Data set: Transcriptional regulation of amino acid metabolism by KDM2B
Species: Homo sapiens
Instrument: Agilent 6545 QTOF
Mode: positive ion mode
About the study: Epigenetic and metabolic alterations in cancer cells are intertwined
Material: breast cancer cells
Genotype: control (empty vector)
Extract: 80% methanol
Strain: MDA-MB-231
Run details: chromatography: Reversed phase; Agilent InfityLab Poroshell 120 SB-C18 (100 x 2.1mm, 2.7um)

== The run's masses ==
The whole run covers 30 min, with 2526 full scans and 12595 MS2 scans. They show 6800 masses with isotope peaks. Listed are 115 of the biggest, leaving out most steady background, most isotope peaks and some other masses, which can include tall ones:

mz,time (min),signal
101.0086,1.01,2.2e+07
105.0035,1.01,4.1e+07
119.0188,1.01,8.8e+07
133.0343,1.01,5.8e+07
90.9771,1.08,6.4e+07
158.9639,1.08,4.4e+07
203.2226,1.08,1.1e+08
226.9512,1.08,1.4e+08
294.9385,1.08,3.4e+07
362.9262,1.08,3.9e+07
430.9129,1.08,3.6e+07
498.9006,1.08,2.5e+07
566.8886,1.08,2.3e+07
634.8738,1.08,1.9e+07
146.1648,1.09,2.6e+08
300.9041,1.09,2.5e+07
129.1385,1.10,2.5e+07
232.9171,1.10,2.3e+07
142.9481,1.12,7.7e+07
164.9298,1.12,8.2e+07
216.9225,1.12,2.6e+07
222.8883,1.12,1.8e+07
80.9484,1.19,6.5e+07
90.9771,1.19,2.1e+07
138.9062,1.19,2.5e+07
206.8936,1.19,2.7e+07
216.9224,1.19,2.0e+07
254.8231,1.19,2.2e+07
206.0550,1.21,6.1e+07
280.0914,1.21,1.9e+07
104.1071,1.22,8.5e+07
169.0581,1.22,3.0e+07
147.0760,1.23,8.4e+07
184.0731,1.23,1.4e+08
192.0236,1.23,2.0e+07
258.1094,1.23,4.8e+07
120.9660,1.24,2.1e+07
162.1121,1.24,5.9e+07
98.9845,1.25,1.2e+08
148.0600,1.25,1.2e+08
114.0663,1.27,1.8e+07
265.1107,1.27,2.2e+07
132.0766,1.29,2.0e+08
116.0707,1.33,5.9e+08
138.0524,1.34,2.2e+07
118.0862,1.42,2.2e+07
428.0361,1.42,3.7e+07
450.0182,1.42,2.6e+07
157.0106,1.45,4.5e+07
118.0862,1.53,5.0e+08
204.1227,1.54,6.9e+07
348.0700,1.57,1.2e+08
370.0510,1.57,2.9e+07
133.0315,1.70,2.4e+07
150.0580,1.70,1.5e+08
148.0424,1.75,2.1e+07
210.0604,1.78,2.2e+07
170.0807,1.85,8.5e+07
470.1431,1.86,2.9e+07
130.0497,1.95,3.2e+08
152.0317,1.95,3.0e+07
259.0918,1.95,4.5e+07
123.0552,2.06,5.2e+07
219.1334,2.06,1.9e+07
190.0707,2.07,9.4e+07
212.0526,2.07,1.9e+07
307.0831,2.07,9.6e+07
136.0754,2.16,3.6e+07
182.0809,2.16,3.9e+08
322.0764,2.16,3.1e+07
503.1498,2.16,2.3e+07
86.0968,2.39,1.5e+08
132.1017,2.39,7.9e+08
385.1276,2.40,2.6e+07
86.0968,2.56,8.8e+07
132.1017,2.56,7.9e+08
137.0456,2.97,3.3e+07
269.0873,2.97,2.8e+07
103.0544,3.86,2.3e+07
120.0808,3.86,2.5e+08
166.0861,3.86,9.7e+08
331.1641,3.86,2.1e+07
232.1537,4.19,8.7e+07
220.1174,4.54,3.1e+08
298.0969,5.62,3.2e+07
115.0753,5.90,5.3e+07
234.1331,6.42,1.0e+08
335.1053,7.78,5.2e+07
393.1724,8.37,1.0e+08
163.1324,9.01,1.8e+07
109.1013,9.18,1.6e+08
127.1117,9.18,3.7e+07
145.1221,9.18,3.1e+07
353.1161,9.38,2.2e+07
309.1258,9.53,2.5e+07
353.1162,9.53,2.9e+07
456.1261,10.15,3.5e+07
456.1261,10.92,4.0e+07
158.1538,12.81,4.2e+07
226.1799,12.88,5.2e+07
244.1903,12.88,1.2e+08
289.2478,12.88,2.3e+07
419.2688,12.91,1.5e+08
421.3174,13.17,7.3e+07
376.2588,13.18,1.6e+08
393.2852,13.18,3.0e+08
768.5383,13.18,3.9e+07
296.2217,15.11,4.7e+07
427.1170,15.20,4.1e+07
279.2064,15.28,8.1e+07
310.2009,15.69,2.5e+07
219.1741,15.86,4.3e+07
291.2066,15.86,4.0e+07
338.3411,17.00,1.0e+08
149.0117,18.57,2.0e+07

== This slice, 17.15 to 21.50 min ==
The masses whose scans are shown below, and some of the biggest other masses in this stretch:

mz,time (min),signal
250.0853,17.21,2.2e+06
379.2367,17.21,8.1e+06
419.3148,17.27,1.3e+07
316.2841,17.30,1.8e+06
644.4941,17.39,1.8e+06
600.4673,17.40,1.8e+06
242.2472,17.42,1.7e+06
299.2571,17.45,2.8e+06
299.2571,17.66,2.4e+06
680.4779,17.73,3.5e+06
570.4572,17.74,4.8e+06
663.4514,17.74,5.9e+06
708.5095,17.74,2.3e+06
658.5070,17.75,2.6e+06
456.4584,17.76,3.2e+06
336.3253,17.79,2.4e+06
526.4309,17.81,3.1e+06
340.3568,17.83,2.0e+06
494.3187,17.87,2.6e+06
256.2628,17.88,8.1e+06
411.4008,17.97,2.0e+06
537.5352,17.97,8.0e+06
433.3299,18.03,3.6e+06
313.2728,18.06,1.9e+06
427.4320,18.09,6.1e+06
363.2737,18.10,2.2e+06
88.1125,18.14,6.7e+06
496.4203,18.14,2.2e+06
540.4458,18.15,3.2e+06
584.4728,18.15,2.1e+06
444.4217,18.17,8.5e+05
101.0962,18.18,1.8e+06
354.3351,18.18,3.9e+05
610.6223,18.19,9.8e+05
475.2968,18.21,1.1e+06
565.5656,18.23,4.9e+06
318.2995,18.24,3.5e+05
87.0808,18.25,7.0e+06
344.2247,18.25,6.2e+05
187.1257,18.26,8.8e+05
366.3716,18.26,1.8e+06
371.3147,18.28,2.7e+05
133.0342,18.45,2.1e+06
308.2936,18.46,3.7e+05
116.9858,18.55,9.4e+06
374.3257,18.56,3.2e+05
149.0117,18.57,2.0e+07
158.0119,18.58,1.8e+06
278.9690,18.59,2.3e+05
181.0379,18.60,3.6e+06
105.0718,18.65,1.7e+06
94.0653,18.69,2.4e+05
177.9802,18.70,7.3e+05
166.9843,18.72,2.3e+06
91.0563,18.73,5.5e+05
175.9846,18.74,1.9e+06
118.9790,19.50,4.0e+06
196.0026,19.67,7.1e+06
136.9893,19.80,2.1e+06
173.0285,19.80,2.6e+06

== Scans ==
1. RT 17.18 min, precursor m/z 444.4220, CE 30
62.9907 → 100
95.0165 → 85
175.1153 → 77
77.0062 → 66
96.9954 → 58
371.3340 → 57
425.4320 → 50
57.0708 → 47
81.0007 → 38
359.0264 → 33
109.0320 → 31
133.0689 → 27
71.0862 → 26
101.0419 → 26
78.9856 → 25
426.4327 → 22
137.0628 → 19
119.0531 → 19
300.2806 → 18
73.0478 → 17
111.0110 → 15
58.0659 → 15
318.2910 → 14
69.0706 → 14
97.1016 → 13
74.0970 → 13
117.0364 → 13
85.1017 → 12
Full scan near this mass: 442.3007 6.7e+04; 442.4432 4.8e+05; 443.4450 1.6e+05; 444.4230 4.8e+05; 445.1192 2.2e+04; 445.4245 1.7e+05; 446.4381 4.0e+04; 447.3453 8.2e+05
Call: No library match. No formula scored well. Fragments with one fitting formula: 97.1016 C7H13+, 85.1017 C6H13+, 74.0970 C4H12N+, 71.0862 C5H11+, 69.0706 C5H9+.

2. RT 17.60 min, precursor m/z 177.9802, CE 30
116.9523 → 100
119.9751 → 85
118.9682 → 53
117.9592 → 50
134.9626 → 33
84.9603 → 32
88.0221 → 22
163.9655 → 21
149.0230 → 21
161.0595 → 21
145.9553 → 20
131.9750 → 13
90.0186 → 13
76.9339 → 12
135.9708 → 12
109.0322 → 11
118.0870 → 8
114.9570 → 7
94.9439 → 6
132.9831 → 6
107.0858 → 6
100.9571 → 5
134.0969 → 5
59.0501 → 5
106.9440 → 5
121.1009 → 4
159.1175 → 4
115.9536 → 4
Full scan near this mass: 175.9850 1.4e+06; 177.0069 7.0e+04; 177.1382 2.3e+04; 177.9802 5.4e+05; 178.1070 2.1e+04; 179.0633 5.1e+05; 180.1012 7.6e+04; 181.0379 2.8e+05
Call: Likely inorganic or metal-containing ion. Confidence 0.80.

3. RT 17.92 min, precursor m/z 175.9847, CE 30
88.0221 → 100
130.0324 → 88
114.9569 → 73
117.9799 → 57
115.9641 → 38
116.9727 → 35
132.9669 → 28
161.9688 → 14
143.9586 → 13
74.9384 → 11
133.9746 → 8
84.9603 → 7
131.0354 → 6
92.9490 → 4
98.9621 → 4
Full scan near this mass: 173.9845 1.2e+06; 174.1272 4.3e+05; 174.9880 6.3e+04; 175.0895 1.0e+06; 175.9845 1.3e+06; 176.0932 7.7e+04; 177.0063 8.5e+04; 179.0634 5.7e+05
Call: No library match. No formula scored well. Precursor loses CH4O to 143.9586, C2H4O2 to 115.9641.

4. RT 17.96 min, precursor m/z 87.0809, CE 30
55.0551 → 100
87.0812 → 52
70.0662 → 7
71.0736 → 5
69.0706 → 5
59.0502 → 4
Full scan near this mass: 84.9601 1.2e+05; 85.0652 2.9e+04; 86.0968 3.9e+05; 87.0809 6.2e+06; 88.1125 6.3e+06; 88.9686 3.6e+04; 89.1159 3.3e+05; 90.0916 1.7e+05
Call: Likely formula C5H10O ([M+H]+, ion C5H11O+). Confidence 0.85.
Chance of each structure for C5H10O [M+H]+: 2-Pentanone, CCCC(C)=O 15%; 2-methylbutanal, CCC(C)C=O 5%; Isovaleraldehyde, CC(C)CC=O 4%; Methyl isopropyl ketone, CC(=O)C(C)C 4%; none of these 72%
Annotated peaks: m/z 87.0812 C5H11O+ precursor; m/z 69.0706 C5H9+; m/z 59.0502 C3H7O+; m/z 55.0551 C4H7+

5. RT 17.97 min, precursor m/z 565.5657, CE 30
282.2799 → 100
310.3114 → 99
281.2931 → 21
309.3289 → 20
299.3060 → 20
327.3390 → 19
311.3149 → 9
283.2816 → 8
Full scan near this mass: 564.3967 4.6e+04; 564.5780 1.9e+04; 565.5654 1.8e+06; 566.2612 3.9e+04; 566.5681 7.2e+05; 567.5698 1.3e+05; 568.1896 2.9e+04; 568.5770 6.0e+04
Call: Likely N-[2-(hexadecanoylamino)ethyl]octadecanamide, CCCCCCCCCCCCCCCCCC(=O)NCCNC(=O)CCCCCCCCCCCCCCC or a close isomer (C36H72N2O2, [M+H]+). Confidence 0.73. Likely class: Fatty Acyls.
Annotated peaks: m/z 327.3390 C20H43N2O+; m/z 310.3114 C20H40NO+; m/z 299.3060 C18H39N2O+; m/z 282.2799 C18H36NO+

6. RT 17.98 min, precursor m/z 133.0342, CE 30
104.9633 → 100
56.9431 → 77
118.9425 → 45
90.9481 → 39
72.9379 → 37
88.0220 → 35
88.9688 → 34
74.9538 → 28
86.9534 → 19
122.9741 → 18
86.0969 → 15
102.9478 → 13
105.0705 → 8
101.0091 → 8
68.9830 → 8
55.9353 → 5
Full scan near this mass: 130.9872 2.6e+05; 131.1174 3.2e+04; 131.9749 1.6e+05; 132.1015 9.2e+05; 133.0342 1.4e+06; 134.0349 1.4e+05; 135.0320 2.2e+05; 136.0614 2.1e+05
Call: Likely inorganic or metal-containing ion. Confidence 0.80.

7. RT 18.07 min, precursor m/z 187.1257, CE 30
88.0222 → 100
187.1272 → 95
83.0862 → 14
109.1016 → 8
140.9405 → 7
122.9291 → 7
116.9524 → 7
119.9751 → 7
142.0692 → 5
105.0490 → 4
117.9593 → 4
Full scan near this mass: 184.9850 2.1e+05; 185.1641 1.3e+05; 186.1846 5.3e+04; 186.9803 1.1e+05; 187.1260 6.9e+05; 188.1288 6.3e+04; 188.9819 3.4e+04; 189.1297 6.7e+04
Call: [M+H]+ of C9H18N2S; best candidate, uncertain: 3-cyclohexyl-1,1-dimethylthiourea, CN(C)C(=S)NC1CCCCC1. Confidence 0.62.
Chance of each structure for C9H18N2S [M+H]+: 3-cyclohexyl-1,1-dimethylthiourea, CN(C)C(=S)NC1CCCCC1 62%; none of these 38%
Annotated peaks: m/z 187.1272 C9H19N2S+ precursor; m/z 142.0692 C7H12NS+; m/z 109.1016 C8H13+; m/z 105.0490 C3H9N2S+; m/z 88.0222 C3H6NS+; m/z 83.0862 C6H11+

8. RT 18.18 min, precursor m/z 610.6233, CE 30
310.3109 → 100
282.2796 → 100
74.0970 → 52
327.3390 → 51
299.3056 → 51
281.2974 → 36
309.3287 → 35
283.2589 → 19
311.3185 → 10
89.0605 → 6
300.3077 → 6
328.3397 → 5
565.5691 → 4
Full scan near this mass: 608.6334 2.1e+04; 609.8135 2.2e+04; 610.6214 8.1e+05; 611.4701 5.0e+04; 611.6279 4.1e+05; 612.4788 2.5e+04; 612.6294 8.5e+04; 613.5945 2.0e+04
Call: Best ion formula, uncertain: C38H80N3O2+. Another ion of the same compound would help confirm this. Confidence 0.86.
Annotated peaks: m/z 565.5691 C36H73N2O2+; m/z 327.3390 C20H43N2O+; m/z 310.3109 C20H40NO+; m/z 299.3056 C18H39N2O+; m/z 282.2796 C18H36NO+; m/z 74.0970 C4H12N+

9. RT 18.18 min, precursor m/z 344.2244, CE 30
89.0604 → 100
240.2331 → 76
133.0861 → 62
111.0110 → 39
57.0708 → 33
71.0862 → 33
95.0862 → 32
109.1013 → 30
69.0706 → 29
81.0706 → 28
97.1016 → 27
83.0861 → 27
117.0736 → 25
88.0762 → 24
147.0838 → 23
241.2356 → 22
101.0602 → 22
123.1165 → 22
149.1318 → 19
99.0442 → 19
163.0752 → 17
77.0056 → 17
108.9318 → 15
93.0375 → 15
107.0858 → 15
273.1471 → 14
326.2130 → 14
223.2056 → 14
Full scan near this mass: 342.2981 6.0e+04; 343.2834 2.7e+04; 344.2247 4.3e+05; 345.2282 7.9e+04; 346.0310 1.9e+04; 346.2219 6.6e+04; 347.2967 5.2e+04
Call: The ion is C18H34NO3S+. Confidence 0.90.
Annotated peaks: m/z 240.2331 C15H30NO+; m/z 223.2056 C15H27O+; m/z 163.0752 C10H11O2+; m/z 147.0838 C7H15OS+; m/z 123.1165 C9H15+; m/z 117.0736 C6H13S+; m/z 111.0110 C2H7O3S+; m/z 109.1013 C8H13+; m/z 107.0858 C8H11+; m/z 101.0602 C5H9O2+; m/z 99.0442 C5H7O2+; m/z 97.1016 C7H13+; m/z 95.0862 C7H11+; m/z 93.0375 C3H9OS+; m/z 88.0762 C4H10NO+; m/z 83.0861 C6H11+; m/z 81.0706 C6H9+; m/z 77.0056 C2H5OS+; m/z 71.0862 C5H11+; m/z 69.0706 C5H9+; m/z 57.0708 C4H9+

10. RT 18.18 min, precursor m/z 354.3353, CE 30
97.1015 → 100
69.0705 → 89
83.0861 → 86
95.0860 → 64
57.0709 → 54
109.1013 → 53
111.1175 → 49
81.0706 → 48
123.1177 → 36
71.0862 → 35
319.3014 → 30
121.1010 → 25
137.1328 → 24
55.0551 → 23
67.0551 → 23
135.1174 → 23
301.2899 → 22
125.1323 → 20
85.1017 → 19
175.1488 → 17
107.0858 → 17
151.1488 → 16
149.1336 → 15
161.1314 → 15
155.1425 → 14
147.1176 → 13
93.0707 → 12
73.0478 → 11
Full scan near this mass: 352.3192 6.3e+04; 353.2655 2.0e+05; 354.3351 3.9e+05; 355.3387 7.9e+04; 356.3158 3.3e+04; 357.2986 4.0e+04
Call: The ion is C22H44NO2+. Confidence 1.00.
Annotated peaks: m/z 319.3014 C22H39O+; m/z 301.2899 C22H37+; m/z 175.1488 C13H19+; m/z 151.1488 C11H19+; m/z 149.1336 C11H17+; m/z 147.1176 C11H15+; m/z 137.1328 C10H17+; m/z 135.1174 C10H15+; m/z 125.1323 C9H17+; m/z 123.1177 C9H15+; m/z 121.1010 C9H13+; m/z 111.1175 C8H15+; m/z 109.1013 C8H13+; m/z 107.0858 C8H11+; m/z 97.1015 C7H13+; m/z 95.0860 C7H11+; m/z 93.0707 C7H9+; m/z 85.1017 C6H13+; m/z 83.0861 C6H11+; m/z 81.0706 C6H9+; m/z 71.0862 C5H11+; m/z 69.0705 C5H9+; m/z 67.0551 C5H7+; m/z 57.0709 C4H9+; m/z 55.0551 C4H7+

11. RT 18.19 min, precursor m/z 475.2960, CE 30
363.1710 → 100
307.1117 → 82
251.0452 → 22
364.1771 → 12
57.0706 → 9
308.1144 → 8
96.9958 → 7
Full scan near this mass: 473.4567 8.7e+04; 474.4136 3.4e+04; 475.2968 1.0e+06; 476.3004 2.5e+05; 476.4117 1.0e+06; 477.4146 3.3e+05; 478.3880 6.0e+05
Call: Likely formula C28H43O4P ([M+H]+, ion C28H44O4P+).

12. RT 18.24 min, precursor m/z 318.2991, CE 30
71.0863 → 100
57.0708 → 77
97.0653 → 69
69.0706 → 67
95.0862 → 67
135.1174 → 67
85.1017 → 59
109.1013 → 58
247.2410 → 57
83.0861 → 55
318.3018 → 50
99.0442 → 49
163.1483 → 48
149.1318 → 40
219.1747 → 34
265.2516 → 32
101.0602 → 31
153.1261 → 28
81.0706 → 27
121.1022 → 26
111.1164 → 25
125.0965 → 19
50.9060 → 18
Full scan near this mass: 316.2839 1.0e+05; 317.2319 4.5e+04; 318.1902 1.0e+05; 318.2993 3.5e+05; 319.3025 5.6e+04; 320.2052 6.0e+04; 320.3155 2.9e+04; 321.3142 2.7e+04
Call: Likely formula C18H36O3 ([M+NH4]+, ion C18H40NO3+). Confidence 0.90.
Annotated peaks: m/z 318.3018 C18H40NO3+ precursor; m/z 163.1483 C12H19+; m/z 135.1174 C10H15+; m/z 125.0965 C8H13O+; m/z 121.1022 C9H13+; m/z 111.1164 C8H15+; m/z 109.1013 C8H13+; m/z 101.0602 C5H9O2+; m/z 99.0442 C5H7O2+; m/z 97.0653 C6H9O+; m/z 95.0862 C7H11+; m/z 85.1017 C6H13+; m/z 83.0861 C6H11+; m/z 81.0706 C6H9+; m/z 71.0863 C5H11+; m/z 69.0706 C5H9+; m/z 57.0708 C4H9+

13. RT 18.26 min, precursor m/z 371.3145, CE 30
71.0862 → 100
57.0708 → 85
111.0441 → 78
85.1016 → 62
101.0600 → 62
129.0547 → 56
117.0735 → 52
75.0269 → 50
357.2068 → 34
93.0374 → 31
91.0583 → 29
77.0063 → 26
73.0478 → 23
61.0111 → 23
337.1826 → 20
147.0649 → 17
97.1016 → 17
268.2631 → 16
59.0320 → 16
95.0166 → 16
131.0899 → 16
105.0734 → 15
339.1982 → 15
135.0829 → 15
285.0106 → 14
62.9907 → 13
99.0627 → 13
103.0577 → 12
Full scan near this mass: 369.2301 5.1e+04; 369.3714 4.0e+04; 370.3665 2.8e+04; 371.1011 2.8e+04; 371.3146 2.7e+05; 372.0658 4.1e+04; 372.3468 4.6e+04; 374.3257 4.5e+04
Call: Likely formula C22H42O4 ([M+H]+, ion C22H43O4+). Confidence 0.99. Likely class: Fatty Acyls.
Chance of each structure for C22H42O4 [M+H]+: Di(2-ethylhexyl) adipate, CCCCC(CC)COC(=O)CCCCC(=O)OCC(CC)CCCC 15%; Dioctyl adipate, CCCCCCCCOC(=O)CCCCC(=O)OCCCCCCCC 5%; 6-O-(3-methylbutyl) 1-O-undecyl hexanedioate, CCCCCCCCCCCOC(=O)CCCCC(=O)OCCC(C)C 4%; 6-(14-methylpentadecoxy)-6-oxohexanoic acid, CC(C)CCCCCCCCCCCCCOC(=O)CCCCC(=O)O 4%; none of these 72%
Annotated peaks: m/z 147.0649 C6H11O4+; m/z 129.0547 C6H9O3+; m/z 111.0441 C6H7O2+; m/z 101.0600 C5H9O2+; m/z 97.1016 C7H13+; m/z 85.1016 C6H13+; m/z 71.0862 C5H11+; m/z 57.0708 C4H9+

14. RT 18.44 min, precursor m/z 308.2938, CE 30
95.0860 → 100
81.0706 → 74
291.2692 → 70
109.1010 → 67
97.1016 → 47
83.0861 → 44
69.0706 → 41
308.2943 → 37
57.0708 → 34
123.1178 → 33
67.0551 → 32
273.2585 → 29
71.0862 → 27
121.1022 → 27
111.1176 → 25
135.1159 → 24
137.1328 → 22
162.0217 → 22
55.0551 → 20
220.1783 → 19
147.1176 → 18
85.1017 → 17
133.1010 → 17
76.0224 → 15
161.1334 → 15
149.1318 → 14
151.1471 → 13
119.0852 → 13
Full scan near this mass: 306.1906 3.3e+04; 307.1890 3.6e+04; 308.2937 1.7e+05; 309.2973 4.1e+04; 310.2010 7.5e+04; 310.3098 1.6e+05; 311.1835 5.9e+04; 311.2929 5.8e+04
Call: The ion is C20H38NO+. Confidence 0.99.
Annotated peaks: m/z 308.2943 C20H38NO+ precursor; m/z 291.2692 C20H35O+; m/z 273.2585 C20H33+; m/z 161.1334 C12H17+; m/z 147.1176 C11H15+; m/z 137.1328 C10H17+; m/z 133.1010 C10H13+; m/z 123.1178 C9H15+; m/z 121.1022 C9H13+; m/z 119.0852 C9H11+; m/z 111.1176 C8H15+; m/z 109.1010 C8H13+; m/z 97.1016 C7H13+; m/z 95.0860 C7H11+; m/z 85.1017 C6H13+; m/z 83.0861 C6H11+; m/z 81.0706 C6H9+; m/z 71.0862 C5H11+; m/z 69.0706 C5H9+; m/z 67.0551 C5H7+; m/z 57.0708 C4H9+; m/z 55.0551 C4H7+

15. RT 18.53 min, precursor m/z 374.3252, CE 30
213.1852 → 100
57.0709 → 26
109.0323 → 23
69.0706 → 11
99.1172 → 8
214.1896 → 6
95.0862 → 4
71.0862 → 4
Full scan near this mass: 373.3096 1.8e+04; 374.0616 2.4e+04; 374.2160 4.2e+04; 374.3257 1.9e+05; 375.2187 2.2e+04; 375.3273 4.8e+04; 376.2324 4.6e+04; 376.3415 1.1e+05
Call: Likely formula C21H40O4 ([M+NH4]+, ion C21H44NO4+). Confidence 0.98. Likely class: Fatty Acyls.
Chance of each structure for C21H40O4 [M+NH4]+: CCCCC(CC)C(=O)OCC(C)(C)COC(=O)C(CC)CCCC 24%; 1-(2-ethylhexanoyloxy)pentyl 2-ethylhexanoate, CCCCC(OC(=O)C(CC)CCCC)OC(=O)C(CC)CCCC 5%; CCCC(CCC)C(=O)OCC(C)(C)COC(=O)C(CCC)CCC (in silico) 3%; none of these 68%
Annotated peaks: m/z 213.1852 C13H25O2+; m/z 99.1172 C7H15+; m/z 95.0862 C7H11+; m/z 71.0862 C5H11+; m/z 69.0706 C5H9+; m/z 57.0709 C4H9+

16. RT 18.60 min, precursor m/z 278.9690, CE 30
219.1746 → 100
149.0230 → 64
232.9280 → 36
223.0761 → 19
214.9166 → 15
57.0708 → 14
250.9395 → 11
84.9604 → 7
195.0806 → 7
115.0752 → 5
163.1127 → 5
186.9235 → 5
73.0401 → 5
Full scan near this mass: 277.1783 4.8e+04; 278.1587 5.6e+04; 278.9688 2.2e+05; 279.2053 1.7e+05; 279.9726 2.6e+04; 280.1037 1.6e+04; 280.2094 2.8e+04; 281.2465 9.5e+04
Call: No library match. No formula scored well. Precursor loses C2H4 to 250.9395, C2H6O to 232.9280.

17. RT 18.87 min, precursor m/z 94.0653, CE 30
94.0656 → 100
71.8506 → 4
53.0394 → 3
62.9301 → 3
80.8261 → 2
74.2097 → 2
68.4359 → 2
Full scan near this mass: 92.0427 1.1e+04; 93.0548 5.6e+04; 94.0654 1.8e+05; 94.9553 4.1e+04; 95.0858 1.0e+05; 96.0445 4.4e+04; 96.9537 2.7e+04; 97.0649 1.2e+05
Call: Best ion formula, uncertain: C6H8N+. A better scan would help confirm this.

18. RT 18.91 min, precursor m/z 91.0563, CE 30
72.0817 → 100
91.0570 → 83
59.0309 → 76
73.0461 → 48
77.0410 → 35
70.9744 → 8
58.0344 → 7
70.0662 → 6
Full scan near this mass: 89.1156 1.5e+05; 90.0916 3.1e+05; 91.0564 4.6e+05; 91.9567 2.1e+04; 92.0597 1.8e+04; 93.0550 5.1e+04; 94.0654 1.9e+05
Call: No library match. No formula scored well. Precursor loses H2O to 73.0461, CH4O to 59.0309.

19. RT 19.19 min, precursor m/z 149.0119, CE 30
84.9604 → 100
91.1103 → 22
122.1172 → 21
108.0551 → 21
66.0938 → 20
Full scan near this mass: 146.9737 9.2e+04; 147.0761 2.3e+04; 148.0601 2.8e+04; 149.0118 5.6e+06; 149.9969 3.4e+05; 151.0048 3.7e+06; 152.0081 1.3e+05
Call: Likely inorganic or metal-containing ion. A better scan would help confirm this. Confidence 0.78.

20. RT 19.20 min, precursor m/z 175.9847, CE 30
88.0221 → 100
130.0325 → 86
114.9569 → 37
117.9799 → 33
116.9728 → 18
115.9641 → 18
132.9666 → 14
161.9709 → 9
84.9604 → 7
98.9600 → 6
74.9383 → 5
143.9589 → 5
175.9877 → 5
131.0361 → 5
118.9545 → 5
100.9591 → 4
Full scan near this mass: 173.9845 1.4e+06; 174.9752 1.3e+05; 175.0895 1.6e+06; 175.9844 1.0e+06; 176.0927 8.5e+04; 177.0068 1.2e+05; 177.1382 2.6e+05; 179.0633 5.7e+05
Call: Likely inorganic or metal-containing ion. A better scan would help confirm this. Confidence 0.78.

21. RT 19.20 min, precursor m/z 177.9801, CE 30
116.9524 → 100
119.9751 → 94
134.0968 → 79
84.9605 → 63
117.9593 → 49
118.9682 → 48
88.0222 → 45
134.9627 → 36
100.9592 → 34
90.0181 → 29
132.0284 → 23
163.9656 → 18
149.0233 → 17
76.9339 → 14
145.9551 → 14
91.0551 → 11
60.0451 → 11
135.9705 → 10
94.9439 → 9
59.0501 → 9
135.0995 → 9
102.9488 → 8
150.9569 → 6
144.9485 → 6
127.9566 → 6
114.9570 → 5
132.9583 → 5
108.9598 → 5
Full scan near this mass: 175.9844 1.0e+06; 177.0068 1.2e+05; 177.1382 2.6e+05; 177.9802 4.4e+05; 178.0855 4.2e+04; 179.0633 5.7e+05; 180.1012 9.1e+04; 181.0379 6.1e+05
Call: Likely inorganic or metal-containing ion. Confidence 0.80.

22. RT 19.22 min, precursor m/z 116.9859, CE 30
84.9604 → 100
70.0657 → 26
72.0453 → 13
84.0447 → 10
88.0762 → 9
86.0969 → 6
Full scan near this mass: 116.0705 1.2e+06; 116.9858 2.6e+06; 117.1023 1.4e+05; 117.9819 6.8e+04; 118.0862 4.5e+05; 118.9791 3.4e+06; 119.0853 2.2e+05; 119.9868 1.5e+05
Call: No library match. No formula scored well. Precursor loses CH4O to 84.9604.

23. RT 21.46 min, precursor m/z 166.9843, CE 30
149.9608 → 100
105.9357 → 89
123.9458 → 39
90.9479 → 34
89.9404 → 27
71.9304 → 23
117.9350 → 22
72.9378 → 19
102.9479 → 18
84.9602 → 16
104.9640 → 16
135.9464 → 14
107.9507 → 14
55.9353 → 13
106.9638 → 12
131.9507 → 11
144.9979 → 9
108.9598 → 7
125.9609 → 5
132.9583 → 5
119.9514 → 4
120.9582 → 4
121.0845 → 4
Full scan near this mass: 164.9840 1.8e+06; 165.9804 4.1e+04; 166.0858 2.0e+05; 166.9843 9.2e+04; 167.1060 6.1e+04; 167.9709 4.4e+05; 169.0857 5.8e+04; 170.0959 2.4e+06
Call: Likely inorganic or metal-containing ion. Confidence 0.80.

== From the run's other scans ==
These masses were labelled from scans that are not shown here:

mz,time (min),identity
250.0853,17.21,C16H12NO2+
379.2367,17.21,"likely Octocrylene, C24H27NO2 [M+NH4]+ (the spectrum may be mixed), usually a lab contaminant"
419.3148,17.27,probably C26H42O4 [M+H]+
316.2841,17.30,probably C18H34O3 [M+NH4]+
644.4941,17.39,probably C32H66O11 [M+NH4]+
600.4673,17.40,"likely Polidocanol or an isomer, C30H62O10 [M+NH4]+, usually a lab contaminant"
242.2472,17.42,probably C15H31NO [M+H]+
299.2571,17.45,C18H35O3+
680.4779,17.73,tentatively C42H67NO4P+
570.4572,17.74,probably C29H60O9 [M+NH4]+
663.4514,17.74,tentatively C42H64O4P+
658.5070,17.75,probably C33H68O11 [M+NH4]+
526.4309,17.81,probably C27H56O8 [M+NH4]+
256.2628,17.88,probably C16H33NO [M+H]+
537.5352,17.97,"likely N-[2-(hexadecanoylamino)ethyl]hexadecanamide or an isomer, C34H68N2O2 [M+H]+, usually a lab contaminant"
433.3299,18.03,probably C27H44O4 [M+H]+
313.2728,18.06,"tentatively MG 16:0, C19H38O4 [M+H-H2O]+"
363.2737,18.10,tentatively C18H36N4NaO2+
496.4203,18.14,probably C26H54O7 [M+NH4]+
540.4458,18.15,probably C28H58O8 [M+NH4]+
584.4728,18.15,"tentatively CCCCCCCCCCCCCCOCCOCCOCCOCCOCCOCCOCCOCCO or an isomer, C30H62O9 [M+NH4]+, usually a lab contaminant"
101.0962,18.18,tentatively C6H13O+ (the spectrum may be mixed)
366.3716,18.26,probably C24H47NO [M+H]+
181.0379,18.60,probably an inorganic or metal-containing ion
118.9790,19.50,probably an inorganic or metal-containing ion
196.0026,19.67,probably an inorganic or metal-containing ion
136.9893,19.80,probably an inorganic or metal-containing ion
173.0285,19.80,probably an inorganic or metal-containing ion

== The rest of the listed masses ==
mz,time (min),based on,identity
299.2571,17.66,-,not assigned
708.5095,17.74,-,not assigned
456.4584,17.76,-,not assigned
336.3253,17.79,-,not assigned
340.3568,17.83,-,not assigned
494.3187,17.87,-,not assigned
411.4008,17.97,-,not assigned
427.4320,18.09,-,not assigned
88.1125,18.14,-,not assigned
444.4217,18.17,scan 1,not assigned
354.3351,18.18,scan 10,C22H44NO2+
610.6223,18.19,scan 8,tentatively C38H80N3O2+
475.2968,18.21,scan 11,probably C28H43O4P [M+H]+
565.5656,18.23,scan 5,"likely N-[2-(hexadecanoylamino)ethyl]octadecanamide or an isomer, C36H72N2O2 [M+H]+, usually a lab contaminant"
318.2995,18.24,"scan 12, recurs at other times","probably C18H36O3 [M+NH4]+ (perhaps background, or a peak's tail)"
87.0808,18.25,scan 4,probably C5H10O [M+H]+
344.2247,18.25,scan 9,C18H34NO3S+
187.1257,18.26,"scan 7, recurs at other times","tentatively 3-cyclohexyl-1,1-dimethylthiourea, C9H18N2S [M+H]+ (perhaps background, or a peak's tail)"
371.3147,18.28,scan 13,probably C22H42O4 [M+H]+
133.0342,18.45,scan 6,probably an inorganic or metal-containing ion
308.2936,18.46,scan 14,C20H38NO+
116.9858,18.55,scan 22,not assigned
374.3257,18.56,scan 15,probably C21H40O4 [M+NH4]+
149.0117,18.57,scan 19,probably an inorganic or metal-containing ion
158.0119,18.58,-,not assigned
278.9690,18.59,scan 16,not assigned
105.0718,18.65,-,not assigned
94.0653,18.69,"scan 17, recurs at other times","tentatively C6H8N+ (perhaps background, or a peak's tail)"
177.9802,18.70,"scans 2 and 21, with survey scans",probably an isotope peak of 175.9846
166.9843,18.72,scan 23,probably an inorganic or metal-containing ion
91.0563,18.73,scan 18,not assigned
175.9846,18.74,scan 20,probably an inorganic or metal-containing ion